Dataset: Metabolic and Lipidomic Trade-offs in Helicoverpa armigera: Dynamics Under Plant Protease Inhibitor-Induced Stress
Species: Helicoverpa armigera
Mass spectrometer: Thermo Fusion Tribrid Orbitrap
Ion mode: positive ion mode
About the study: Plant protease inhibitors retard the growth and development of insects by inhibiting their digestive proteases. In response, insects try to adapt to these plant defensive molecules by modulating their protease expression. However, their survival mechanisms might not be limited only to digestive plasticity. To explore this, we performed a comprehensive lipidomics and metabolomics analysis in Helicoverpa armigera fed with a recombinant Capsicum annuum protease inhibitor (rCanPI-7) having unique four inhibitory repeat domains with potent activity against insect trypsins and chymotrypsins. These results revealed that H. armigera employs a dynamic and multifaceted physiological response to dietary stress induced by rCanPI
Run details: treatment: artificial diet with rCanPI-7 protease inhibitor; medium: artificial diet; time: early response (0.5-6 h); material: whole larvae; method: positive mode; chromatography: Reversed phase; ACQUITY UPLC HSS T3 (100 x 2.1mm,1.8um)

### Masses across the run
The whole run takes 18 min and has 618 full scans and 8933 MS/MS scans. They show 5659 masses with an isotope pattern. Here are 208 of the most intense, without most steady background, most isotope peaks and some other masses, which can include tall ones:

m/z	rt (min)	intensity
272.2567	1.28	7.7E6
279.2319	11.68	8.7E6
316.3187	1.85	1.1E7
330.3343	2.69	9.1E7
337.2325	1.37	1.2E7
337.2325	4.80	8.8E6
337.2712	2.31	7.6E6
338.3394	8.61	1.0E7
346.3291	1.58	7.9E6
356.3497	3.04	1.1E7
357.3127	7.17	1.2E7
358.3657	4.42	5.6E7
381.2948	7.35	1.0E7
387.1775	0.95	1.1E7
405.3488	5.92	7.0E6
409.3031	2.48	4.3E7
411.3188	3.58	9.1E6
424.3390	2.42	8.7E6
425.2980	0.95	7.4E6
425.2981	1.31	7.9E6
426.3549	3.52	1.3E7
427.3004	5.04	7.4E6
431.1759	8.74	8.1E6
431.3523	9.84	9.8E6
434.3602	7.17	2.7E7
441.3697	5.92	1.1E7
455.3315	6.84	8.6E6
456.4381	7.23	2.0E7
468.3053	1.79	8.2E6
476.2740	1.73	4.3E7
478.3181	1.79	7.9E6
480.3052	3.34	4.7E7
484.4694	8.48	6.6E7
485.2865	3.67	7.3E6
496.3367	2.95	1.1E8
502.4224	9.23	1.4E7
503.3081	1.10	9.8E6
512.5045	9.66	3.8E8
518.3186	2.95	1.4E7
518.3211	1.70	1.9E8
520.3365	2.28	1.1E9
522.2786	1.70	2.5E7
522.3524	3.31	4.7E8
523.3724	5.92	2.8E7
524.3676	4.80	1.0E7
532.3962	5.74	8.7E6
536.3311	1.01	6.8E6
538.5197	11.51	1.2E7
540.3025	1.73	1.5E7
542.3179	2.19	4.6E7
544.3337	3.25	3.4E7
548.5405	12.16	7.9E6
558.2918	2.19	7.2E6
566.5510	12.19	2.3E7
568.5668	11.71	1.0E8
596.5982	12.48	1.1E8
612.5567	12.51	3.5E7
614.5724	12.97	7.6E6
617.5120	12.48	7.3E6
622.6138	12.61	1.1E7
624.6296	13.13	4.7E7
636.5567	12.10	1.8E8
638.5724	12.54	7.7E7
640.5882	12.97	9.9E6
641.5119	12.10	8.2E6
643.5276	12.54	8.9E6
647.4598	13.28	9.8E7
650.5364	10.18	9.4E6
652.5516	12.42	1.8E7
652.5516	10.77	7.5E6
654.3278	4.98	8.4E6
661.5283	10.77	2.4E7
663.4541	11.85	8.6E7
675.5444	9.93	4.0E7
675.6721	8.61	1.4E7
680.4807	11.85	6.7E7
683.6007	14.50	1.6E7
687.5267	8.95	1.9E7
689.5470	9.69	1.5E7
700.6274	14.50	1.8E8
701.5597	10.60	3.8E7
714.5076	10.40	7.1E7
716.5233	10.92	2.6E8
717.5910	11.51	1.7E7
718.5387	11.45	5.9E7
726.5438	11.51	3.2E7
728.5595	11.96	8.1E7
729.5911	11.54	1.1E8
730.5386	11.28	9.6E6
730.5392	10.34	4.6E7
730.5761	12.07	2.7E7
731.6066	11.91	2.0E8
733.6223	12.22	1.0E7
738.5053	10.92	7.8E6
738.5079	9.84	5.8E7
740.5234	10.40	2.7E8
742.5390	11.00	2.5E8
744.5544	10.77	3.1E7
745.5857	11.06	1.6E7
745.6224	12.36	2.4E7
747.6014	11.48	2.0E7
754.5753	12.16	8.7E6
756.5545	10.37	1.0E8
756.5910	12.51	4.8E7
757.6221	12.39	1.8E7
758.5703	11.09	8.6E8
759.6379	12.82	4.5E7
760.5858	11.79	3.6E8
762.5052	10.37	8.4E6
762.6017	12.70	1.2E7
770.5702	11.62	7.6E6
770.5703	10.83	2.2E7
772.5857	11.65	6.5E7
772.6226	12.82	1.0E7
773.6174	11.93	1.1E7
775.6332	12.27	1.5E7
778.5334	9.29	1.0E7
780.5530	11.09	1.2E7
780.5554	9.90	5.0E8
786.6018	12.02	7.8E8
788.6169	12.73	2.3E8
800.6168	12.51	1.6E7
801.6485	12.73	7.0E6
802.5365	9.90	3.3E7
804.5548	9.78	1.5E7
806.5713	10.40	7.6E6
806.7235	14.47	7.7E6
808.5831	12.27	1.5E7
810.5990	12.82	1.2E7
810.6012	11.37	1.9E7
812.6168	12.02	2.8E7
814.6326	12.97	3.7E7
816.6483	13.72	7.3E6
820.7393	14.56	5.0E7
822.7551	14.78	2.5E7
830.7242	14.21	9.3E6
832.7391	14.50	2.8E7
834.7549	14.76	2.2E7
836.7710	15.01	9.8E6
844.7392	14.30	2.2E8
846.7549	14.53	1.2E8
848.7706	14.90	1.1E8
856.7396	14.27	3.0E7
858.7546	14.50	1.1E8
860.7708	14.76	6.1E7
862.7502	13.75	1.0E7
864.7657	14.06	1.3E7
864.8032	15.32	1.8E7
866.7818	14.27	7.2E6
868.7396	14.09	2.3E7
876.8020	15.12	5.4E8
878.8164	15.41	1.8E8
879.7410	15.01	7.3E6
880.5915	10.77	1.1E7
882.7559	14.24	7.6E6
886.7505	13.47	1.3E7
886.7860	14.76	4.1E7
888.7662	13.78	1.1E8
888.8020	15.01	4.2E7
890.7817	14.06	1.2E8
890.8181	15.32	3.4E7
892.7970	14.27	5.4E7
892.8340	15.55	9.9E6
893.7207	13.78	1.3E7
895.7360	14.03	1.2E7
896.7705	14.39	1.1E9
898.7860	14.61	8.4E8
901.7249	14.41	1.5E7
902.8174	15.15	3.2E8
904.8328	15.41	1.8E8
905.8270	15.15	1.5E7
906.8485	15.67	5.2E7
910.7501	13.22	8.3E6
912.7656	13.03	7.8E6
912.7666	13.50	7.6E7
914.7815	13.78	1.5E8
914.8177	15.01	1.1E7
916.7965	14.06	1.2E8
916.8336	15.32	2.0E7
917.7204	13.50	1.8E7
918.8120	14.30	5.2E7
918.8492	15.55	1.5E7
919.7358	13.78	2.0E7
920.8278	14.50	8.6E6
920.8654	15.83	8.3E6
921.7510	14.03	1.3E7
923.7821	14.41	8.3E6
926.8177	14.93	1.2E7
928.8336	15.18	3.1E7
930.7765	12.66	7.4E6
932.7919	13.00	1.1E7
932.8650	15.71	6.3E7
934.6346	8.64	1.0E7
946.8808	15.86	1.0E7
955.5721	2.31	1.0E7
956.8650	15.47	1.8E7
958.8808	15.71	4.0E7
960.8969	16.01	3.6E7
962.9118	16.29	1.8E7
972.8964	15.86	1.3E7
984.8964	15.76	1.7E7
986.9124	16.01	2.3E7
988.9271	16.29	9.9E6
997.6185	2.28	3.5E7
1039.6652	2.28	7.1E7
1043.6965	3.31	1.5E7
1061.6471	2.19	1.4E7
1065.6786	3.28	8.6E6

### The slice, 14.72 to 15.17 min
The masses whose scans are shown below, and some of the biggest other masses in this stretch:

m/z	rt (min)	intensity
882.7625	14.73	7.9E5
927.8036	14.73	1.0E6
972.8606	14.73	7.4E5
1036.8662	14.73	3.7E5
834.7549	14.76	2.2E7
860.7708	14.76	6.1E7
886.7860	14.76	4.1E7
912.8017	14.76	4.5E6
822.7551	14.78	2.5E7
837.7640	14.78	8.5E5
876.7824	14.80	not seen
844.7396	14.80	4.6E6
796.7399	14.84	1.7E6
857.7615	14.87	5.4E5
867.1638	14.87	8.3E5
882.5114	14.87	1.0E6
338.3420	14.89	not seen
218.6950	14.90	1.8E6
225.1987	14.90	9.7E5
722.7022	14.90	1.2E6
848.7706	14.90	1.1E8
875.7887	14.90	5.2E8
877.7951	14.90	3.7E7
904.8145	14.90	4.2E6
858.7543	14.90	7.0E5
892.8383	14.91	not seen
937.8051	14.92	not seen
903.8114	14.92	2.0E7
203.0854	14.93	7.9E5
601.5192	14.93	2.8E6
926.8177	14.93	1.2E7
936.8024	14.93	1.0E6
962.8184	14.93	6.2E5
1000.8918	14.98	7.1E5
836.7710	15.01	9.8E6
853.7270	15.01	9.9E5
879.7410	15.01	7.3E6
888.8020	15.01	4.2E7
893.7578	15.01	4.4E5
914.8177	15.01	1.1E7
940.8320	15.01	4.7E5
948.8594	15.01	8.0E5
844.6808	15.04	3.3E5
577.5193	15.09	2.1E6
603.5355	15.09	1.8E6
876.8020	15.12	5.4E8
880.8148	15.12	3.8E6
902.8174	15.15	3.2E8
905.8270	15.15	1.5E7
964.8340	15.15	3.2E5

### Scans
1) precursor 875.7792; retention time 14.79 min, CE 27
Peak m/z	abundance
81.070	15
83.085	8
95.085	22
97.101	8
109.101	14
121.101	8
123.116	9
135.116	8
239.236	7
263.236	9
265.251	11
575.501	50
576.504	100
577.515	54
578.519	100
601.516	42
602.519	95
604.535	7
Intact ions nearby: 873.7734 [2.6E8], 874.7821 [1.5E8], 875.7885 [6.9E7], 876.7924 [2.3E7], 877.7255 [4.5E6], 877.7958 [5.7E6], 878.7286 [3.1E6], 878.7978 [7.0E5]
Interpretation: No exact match. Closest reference: TG 50:3 ([M+NH4]+ 846.7545), shifted by +29.0265 (+CH3N). That gives C54H99NO6 ([M+NH4]+). The link is tentative.
Assigned peaks:
95.085 C7H11+
97.101 C7H13+
109.101 C8H13+
121.101 C9H13+
123.116 C9H15+
135.116 C10H15+
239.236 C16H31O+
263.236 C18H31O+
265.251 C18H33O+
575.501 C37H67O4+

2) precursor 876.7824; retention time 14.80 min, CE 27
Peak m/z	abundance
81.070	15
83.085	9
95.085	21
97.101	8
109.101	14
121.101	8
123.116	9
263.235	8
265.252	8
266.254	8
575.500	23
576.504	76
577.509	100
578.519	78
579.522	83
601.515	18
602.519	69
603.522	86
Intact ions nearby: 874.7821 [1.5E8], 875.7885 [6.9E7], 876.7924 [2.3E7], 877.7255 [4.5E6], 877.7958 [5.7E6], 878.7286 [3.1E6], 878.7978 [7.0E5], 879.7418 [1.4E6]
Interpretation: Fragments with one fitting formula: 123.116 C9H15+, 121.101 C9H13+, 109.101 C8H13+, 97.101 C7H13+, 95.085 C7H11+, 83.085 C6H11+, 81.070 C6H9+.

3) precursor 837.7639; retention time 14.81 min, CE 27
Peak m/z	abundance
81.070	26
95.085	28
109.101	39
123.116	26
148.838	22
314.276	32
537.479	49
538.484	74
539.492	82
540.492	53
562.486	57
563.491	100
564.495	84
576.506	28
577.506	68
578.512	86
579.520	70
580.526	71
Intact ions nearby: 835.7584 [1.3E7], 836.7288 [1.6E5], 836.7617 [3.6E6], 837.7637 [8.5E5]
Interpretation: Ion formula C51H101N2O6+; adduct and structure open. This ion alone may not settle the call.
Assigned peaks:
81.070 C6H9+
95.085 C7H11+
109.101 C8H13+
123.116 C9H15+
538.484 C33H64NO4+
540.492 C33H66NO4+
564.495 C35H66NO4+
578.512 C36H68NO4+
580.526 C36H70NO4+

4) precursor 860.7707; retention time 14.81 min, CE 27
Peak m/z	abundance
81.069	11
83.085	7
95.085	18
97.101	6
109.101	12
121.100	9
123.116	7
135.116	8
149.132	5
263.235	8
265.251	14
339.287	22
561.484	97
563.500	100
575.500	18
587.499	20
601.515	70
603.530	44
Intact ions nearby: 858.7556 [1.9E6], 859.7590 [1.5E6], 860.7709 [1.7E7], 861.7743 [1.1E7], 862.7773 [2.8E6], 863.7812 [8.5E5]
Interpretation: Level 3: TG 51:3 | C54H98O6 | [M+NH4]+.
Assigned peaks:
81.069 C6H9+
83.085 C6H11+
95.085 C7H11+
97.101 C7H13+
109.101 C8H13+
121.100 C9H13+
123.116 C9H15+
135.116 C10H15+
149.132 C11H17+
263.235 C18H31O+
265.251 C18H33O+
339.287 C21H39O3+
561.484 C36H65O4+
563.500 C36H67O4+
575.500 C37H67O4+
587.499 C38H67O4+
601.515 C39H69O4+
603.530 C39H71O4+

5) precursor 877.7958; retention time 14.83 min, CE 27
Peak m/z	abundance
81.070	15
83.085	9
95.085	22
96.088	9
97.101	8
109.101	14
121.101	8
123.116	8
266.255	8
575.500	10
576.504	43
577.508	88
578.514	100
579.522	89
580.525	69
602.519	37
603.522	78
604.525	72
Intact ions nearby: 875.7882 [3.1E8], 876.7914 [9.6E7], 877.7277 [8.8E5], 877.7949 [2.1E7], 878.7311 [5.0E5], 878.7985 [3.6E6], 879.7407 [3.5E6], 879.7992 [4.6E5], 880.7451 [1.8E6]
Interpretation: Ion formula C54H105N2O6+; adduct and structure open. This ion alone may not settle the call.
Assigned peaks:
81.070 C6H9+
83.085 C6H11+
95.085 C7H11+
97.101 C7H13+
109.101 C8H13+
121.101 C9H13+
123.116 C9H15+
577.508 C32H69N2O6+
578.514 C36H68NO4+
580.525 C36H70NO4+
603.522 C34H71N2O6+
604.525 C38H70NO4+

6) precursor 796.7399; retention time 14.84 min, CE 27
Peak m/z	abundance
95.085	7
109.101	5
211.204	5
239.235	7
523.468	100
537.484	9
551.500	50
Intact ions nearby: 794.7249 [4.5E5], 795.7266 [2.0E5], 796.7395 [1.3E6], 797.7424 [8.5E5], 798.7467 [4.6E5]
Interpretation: Lipid: TG 46:0 (C49H94O6, [M+NH4]+).
Assigned peaks:
95.085 C7H11+
109.101 C8H13+
211.204 C14H27O+
239.235 C16H31O+
523.468 C33H63O4+
537.484 C34H65O4+
551.500 C35H67O4+

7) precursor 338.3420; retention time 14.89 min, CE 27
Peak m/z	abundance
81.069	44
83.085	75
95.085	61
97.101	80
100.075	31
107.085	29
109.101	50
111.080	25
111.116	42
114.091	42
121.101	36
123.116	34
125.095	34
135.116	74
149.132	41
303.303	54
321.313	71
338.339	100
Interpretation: Ion C22H44NO+, likely [M+H]+ of C22H43NO; structure open. Likely class: Fatty Acyls.
Assigned peaks:
81.069 C6H9+
83.085 C6H11+
95.085 C7H11+
97.101 C7H13+
100.075 C5H10NO+
107.085 C8H11+
109.101 C8H13+
111.080 C7H11O+
111.116 C8H15+
114.091 C6H12NO+
121.101 C9H13+
123.116 C9H15+
125.095 C8H13O+
135.116 C10H15+
149.132 C11H17+
303.303 C22H39+ (H2O + NH3 lost)
321.313 C22H41O+ (NH3 lost)
338.339 precursor

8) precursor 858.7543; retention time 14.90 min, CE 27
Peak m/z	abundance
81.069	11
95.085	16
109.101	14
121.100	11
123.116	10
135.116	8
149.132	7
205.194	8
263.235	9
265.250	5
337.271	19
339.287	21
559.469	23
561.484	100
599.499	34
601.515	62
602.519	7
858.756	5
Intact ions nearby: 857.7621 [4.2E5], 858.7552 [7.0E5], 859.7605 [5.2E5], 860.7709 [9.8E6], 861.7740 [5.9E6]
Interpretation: triacylglycerol; TG 51:4; C54H96O6; [M+NH4]+.
Assigned peaks:
81.069 C6H9+
95.085 C7H11+
109.101 C8H13+
121.100 C9H13+
123.116 C9H15+
135.116 C10H15+
149.132 C11H17+
205.194 C15H25+
263.235 C18H31O+
265.250 C18H33O+
337.271 C21H37O3+
339.287 C21H39O3+
559.469 C36H63O4+
561.484 C36H65O4+
599.499 C39H67O4+
601.515 C39H69O4+
858.756 precursor

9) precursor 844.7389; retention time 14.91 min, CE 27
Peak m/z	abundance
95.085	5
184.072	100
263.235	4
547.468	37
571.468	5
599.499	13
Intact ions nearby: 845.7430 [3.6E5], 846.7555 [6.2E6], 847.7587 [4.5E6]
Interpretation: Level 3: TG 50:4 | C53H94O6 | [M+NH4]+.
Assigned peaks:
95.085 C7H11+
263.235 C18H31O+
547.468 C35H63O4+
571.468 C37H63O4+
599.499 C39H67O4+

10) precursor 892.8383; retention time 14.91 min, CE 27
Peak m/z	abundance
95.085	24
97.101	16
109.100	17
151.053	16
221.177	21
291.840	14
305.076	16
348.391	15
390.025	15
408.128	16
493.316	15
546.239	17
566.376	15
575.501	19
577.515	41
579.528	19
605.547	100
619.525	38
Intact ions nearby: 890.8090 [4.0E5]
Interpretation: Ion formula C56H110NO6+; adduct and structure open. Likely class: Glycerolipids.
Assigned peaks:
95.085 C7H11+
97.101 C7H13+
109.100 C8H13+
151.053 C12H7+
577.515 C37H69O4+
579.528 C37H71O4+
605.547 C39H73O4+

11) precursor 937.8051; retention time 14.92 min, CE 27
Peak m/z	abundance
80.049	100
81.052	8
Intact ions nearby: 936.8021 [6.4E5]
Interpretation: Best ion formula, uncertain: C60H106NO6+. What was isolated is the M+1 isotope of that ion.

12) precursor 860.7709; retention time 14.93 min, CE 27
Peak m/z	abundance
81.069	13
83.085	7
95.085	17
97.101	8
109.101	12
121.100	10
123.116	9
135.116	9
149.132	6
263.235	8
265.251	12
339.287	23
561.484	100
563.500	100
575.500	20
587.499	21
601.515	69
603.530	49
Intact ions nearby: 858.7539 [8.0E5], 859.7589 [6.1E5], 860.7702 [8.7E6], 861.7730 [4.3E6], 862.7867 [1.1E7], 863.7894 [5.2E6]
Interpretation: Lipid: TG 51:3 (C54H98O6, [M+NH4]+).
Assigned peaks:
81.069 C6H9+
83.085 C6H11+
95.085 C7H11+
97.101 C7H13+
109.101 C8H13+
121.100 C9H13+
123.116 C9H15+
135.116 C10H15+
149.132 C11H17+
263.235 C18H31O+
265.251 C18H33O+
339.287 C21H39O3+
561.484 C36H65O4+
563.500 C36H67O4+
575.500 C37H67O4+
587.499 C38H67O4+
601.515 C39H69O4+
603.530 C39H71O4+

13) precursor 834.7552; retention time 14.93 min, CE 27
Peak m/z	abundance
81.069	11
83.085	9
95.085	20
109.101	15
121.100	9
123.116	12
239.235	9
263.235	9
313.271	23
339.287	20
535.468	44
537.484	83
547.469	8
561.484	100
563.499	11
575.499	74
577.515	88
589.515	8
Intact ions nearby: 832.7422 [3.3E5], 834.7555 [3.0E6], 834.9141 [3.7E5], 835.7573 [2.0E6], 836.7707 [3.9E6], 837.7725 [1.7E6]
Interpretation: Level 3: TG 49:2 | C52H96O6 | [M+NH4]+.
Assigned peaks:
81.069 C6H9+
83.085 C6H11+
95.085 C7H11+
109.101 C8H13+
121.100 C9H13+
123.116 C9H15+
239.235 C16H31O+
263.235 C18H31O+
313.271 C19H37O3+
339.287 C21H39O3+
535.468 C34H63O4+
537.484 C34H65O4+
547.469 C35H63O4+
561.484 C36H65O4+
563.499 C36H67O4+
575.499 C37H67O4+
577.515 C37H69O4+
589.515 C38H69O4+

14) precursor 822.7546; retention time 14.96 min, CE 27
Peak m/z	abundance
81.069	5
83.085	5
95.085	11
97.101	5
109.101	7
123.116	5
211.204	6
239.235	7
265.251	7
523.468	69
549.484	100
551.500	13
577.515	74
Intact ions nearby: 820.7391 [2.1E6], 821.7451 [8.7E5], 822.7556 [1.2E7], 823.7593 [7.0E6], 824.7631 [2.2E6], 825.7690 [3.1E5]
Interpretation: Level 3: TG 48:1 | C51H96O6 | [M+NH4]+.
Assigned peaks:
81.069 C6H9+
83.085 C6H11+
95.085 C7H11+
97.101 C7H13+
109.101 C8H13+
123.116 C9H15+
211.204 C14H27O+
239.235 C16H31O+
265.251 C18H33O+
523.468 C33H63O4+
549.484 C35H65O4+
551.500 C35H67O4+
577.515 C37H69O4+

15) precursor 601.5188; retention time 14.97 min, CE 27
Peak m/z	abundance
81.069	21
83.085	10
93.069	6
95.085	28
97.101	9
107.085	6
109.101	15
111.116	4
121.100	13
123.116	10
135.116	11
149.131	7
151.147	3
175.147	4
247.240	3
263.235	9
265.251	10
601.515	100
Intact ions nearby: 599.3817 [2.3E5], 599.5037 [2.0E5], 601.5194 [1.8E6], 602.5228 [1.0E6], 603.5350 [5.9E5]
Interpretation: Ion C39H69O4+, likely [M+H-H2O]+ of C39H70O5; structure open. Likely class: Glycerolipids.
Assigned peaks:
81.069 C6H9+
83.085 C6H11+
93.069 C7H9+
95.085 C7H11+
97.101 C7H13+
107.085 C8H11+
109.101 C8H13+
111.116 C8H15+
121.100 C9H13+
123.116 C9H15+
135.116 C10H15+
149.131 C11H17+
151.147 C11H19+
175.147 C13H19+
247.240 C18H31+
263.235 C18H31O+
265.251 C18H33O+
601.515 precursor

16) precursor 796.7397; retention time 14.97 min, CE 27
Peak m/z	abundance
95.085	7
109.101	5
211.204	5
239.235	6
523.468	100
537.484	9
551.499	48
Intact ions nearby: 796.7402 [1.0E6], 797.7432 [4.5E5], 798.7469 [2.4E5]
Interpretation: Level 3: TG 46:0 | C49H94O6 | [M+NH4]+.
Assigned peaks:
95.085 C7H11+
109.101 C8H13+
211.204 C14H27O+
239.235 C16H31O+
523.468 C33H63O4+
537.484 C34H65O4+
551.499 C35H67O4+

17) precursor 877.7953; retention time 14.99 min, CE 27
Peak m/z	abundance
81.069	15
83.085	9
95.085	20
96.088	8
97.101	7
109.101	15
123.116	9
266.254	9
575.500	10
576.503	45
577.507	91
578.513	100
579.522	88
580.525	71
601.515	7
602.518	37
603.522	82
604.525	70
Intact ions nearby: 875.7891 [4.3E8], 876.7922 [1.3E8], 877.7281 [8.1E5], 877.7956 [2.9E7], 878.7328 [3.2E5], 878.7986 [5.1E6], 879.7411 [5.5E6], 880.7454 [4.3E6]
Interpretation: Ion formula C54H105N2O6+; adduct and structure open. This ion alone may not settle the call.
Assigned peaks:
81.069 C6H9+
83.085 C6H11+
95.085 C7H11+
97.101 C7H13+
109.101 C8H13+
123.116 C9H15+
577.507 C32H69N2O6+
578.513 C36H68NO4+
580.525 C36H70NO4+
601.515 C34H69N2O6+
604.525 C38H70NO4+

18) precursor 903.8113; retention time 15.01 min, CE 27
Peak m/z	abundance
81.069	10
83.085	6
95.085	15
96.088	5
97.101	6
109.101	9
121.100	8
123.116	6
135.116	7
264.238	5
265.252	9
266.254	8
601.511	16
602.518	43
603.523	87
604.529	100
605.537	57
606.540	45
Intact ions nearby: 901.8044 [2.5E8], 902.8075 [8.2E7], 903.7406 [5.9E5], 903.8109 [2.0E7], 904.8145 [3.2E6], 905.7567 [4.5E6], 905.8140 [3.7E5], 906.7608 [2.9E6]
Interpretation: Ion formula C56H107N2O6+; adduct and structure open. This ion alone may not settle the call.
Assigned peaks:
81.069 C6H9+
83.085 C6H11+
95.085 C7H11+
97.101 C7H13+
109.101 C8H13+
121.100 C9H13+
123.116 C9H15+
135.116 C10H15+
265.252 C18H33O+
603.523 C34H71N2O6+
604.529 C38H70NO4+
606.540 C38H72NO4+

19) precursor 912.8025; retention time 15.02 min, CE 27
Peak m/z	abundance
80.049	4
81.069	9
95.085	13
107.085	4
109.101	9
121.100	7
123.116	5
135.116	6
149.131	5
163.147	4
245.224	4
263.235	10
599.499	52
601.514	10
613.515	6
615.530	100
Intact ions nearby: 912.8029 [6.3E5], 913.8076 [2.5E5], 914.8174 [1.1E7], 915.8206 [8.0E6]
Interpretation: triacylglycerol; TG 55:5; C58H102O6; [M+NH4]+.
Assigned peaks:
80.049 C5H6N+
81.069 C6H9+
95.085 C7H11+
107.085 C8H11+
109.101 C8H13+
121.100 C9H13+
123.116 C9H15+
135.116 C10H15+
149.131 C11H17+
163.147 C12H19+
245.224 C18H29+
263.235 C18H31O+
599.499 C39H67O4+
601.514 C39H69O4+
613.515 C40H69O4+
615.530 C40H71O4+

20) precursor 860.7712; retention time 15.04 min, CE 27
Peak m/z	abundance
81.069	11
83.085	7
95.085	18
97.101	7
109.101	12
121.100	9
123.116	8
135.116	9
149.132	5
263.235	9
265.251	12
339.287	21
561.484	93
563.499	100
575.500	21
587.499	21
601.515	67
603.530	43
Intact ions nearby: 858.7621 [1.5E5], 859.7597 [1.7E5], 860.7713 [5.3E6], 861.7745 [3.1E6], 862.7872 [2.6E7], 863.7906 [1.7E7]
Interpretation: [M+NH4]+ of TG 51:3, C54H98O6 (rule-based lipid annotation). Sum composition; the individual chains are not resolved.
Assigned peaks:
81.069 C6H9+
83.085 C6H11+
95.085 C7H11+
97.101 C7H13+
109.101 C8H13+
121.100 C9H13+
123.116 C9H15+
135.116 C10H15+
149.132 C11H17+
263.235 C18H31O+
265.251 C18H33O+
339.287 C21H39O3+
561.484 C36H65O4+
563.499 C36H67O4+
575.500 C37H67O4+
587.499 C38H67O4+
601.515 C39H69O4+
603.530 C39H71O4+

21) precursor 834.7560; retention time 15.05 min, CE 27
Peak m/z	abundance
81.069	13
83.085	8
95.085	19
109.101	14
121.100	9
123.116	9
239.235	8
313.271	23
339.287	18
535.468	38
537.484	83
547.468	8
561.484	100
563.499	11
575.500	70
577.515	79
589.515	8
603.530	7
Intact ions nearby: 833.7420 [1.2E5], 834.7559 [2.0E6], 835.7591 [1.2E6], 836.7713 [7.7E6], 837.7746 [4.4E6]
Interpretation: Level 3: TG 49:2 | C52H96O6 | [M+NH4]+.
Assigned peaks:
81.069 C6H9+
83.085 C6H11+
95.085 C7H11+
109.101 C8H13+
121.100 C9H13+
123.116 C9H15+
239.235 C16H31O+
313.271 C19H37O3+
339.287 C21H39O3+
535.468 C34H63O4+
537.484 C34H65O4+
547.468 C35H63O4+
561.484 C36H65O4+
563.499 C36H67O4+
575.500 C37H67O4+
577.515 C37H69O4+
589.515 C38H69O4+
603.530 C39H71O4+

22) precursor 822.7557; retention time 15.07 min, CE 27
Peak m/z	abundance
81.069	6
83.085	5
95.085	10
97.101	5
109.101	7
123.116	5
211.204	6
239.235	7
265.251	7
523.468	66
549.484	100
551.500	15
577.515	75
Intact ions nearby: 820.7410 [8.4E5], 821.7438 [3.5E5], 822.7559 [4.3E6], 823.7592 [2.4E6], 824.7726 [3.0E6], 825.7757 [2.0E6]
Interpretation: Level 3: TG 48:1 | C51H96O6 | [M+NH4]+.
Assigned peaks:
81.069 C6H9+
83.085 C6H11+
95.085 C7H11+
97.101 C7H13+
109.101 C8H13+
123.116 C9H15+
211.204 C14H27O+
239.235 C16H31O+
265.251 C18H33O+
523.468 C33H63O4+
549.484 C35H65O4+
551.500 C35H67O4+
577.515 C37H69O4+

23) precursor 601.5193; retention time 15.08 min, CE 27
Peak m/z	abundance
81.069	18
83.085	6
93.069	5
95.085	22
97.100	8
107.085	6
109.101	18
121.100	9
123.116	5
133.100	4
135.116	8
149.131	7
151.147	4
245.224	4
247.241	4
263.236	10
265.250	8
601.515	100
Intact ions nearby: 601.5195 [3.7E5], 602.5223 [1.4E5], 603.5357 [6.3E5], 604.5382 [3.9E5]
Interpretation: Ion C39H69O4+, likely [M+H-H2O]+ of C39H70O5; structure open. Likely class: Glycerolipids.
Assigned peaks:
81.069 C6H9+
83.085 C6H11+
93.069 C7H9+
95.085 C7H11+
97.100 C7H13+
107.085 C8H11+
109.101 C8H13+
121.100 C9H13+
123.116 C9H15+
133.100 C10H13+
135.116 C10H15+
149.131 C11H17+
151.147 C11H19+
245.224 C18H29+
247.241 C18H31+
263.236 C18H31O+
265.250 C18H33O+
601.515 precursor

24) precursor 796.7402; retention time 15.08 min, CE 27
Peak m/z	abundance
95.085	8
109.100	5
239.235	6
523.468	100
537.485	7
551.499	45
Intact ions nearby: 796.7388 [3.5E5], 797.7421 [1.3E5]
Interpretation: Level 3: TG 46:0 | C49H94O6 | [M+NH4]+.
Assigned peaks:
95.085 C7H11+
109.100 C8H13+
239.235 C16H31O+
523.468 C33H63O4+
537.485 C34H65O4+
551.499 C35H67O4+

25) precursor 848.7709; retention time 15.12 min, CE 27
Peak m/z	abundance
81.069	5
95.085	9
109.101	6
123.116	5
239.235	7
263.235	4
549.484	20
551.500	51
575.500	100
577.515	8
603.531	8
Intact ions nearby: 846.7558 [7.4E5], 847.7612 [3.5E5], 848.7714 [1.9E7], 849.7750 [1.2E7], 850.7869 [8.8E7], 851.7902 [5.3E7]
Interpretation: Lipid: TG 50:2 (C53H98O6, [M+NH4]+). Only the total of carbons and double bonds is known.
Assigned peaks:
81.069 C6H9+
95.085 C7H11+
109.101 C8H13+
123.116 C9H15+
239.235 C16H31O+
263.235 C18H31O+
549.484 C35H65O4+
551.500 C35H67O4+
575.500 C37H67O4+
577.515 C37H69O4+
603.531 C39H71O4+

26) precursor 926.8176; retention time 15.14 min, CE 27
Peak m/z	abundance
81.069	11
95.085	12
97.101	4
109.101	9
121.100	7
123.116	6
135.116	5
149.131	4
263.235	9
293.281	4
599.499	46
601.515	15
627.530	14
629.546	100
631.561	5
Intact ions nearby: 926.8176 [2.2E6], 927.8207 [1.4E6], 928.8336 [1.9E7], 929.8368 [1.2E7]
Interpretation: Level 3: TG 56:5 | C59H104O6 | [M+NH4]+.
Assigned peaks:
81.069 C6H9+
95.085 C7H11+
97.101 C7H13+
109.101 C8H13+
121.100 C9H13+
123.116 C9H15+
135.116 C10H15+
149.131 C11H17+
263.235 C18H31O+
293.281 C20H37O+
599.499 C39H67O4+
601.515 C39H69O4+
627.530 C41H71O4+
629.546 C41H73O4+
631.561 C41H75O4+

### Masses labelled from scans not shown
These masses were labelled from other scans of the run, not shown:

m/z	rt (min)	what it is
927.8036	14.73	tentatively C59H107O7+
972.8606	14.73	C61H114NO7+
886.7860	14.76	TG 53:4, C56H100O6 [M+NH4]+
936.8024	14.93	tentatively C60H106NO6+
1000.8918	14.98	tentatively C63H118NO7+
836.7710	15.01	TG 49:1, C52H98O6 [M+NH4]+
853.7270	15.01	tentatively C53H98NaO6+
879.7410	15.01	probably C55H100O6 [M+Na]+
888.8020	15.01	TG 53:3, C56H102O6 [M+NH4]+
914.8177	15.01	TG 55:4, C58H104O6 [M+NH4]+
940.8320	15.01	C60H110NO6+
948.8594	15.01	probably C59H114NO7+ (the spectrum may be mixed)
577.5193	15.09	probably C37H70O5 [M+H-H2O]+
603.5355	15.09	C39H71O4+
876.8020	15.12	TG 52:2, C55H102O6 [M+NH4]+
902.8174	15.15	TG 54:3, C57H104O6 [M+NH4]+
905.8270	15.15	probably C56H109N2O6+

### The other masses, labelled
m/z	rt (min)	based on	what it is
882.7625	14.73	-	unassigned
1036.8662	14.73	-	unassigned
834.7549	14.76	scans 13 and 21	TG 49:2, C52H96O6 [M+NH4]+
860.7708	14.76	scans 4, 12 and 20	TG 51:3, C54H98O6 [M+NH4]+
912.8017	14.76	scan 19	TG 55:5, C58H102O6 [M+NH4]+
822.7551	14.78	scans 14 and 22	TG 48:1, C51H96O6 [M+NH4]+
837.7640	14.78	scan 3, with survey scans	probably an isotope peak of 834.7549, and not the ion that its scan alone suggests
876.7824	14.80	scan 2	unassigned
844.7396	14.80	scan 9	TG 50:4, C53H94O6 [M+NH4]+
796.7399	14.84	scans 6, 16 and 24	TG 46:0, C49H94O6 [M+NH4]+
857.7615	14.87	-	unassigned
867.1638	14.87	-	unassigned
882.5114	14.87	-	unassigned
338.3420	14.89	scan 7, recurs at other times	probably C22H43NO [M+H]+ (not in the survey scan, so doubtful) (perhaps background, or a peak's tail)
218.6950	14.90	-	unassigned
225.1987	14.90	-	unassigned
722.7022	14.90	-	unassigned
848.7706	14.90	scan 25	TG 50:2, C53H98O6 [M+NH4]+
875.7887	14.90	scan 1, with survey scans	probably an isotope peak of 874.7864, and not the ion that its scan alone suggests
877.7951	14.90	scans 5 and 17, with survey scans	probably an isotope peak of 874.7864, and not the ion that its scan alone suggests
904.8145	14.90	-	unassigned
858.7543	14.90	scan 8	TG 51:4, C54H96O6 [M+NH4]+
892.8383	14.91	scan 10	C56H110NO6+ (not in the survey scan, so doubtful)
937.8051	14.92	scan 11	perhaps an isotope peak of C60H106NO6+ (not in the survey scan, so doubtful)
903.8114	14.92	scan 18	probably C56H107N2O6+
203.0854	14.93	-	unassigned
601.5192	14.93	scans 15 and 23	probably C39H70O5 [M+H-H2O]+
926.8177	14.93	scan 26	TG 56:5, C59H104O6 [M+NH4]+
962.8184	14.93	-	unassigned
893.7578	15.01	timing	probably [M+Na]+ of the molecule that gives 888.8020 (TG 53:3)
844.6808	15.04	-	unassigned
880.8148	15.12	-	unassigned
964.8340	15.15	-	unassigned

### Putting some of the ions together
- At 15.01 min, 2 masses probably come from one molecule, TG 53:3 (C56H102O6): 888.8020 [M+NH4]+ and 893.7578 [M+Na]+.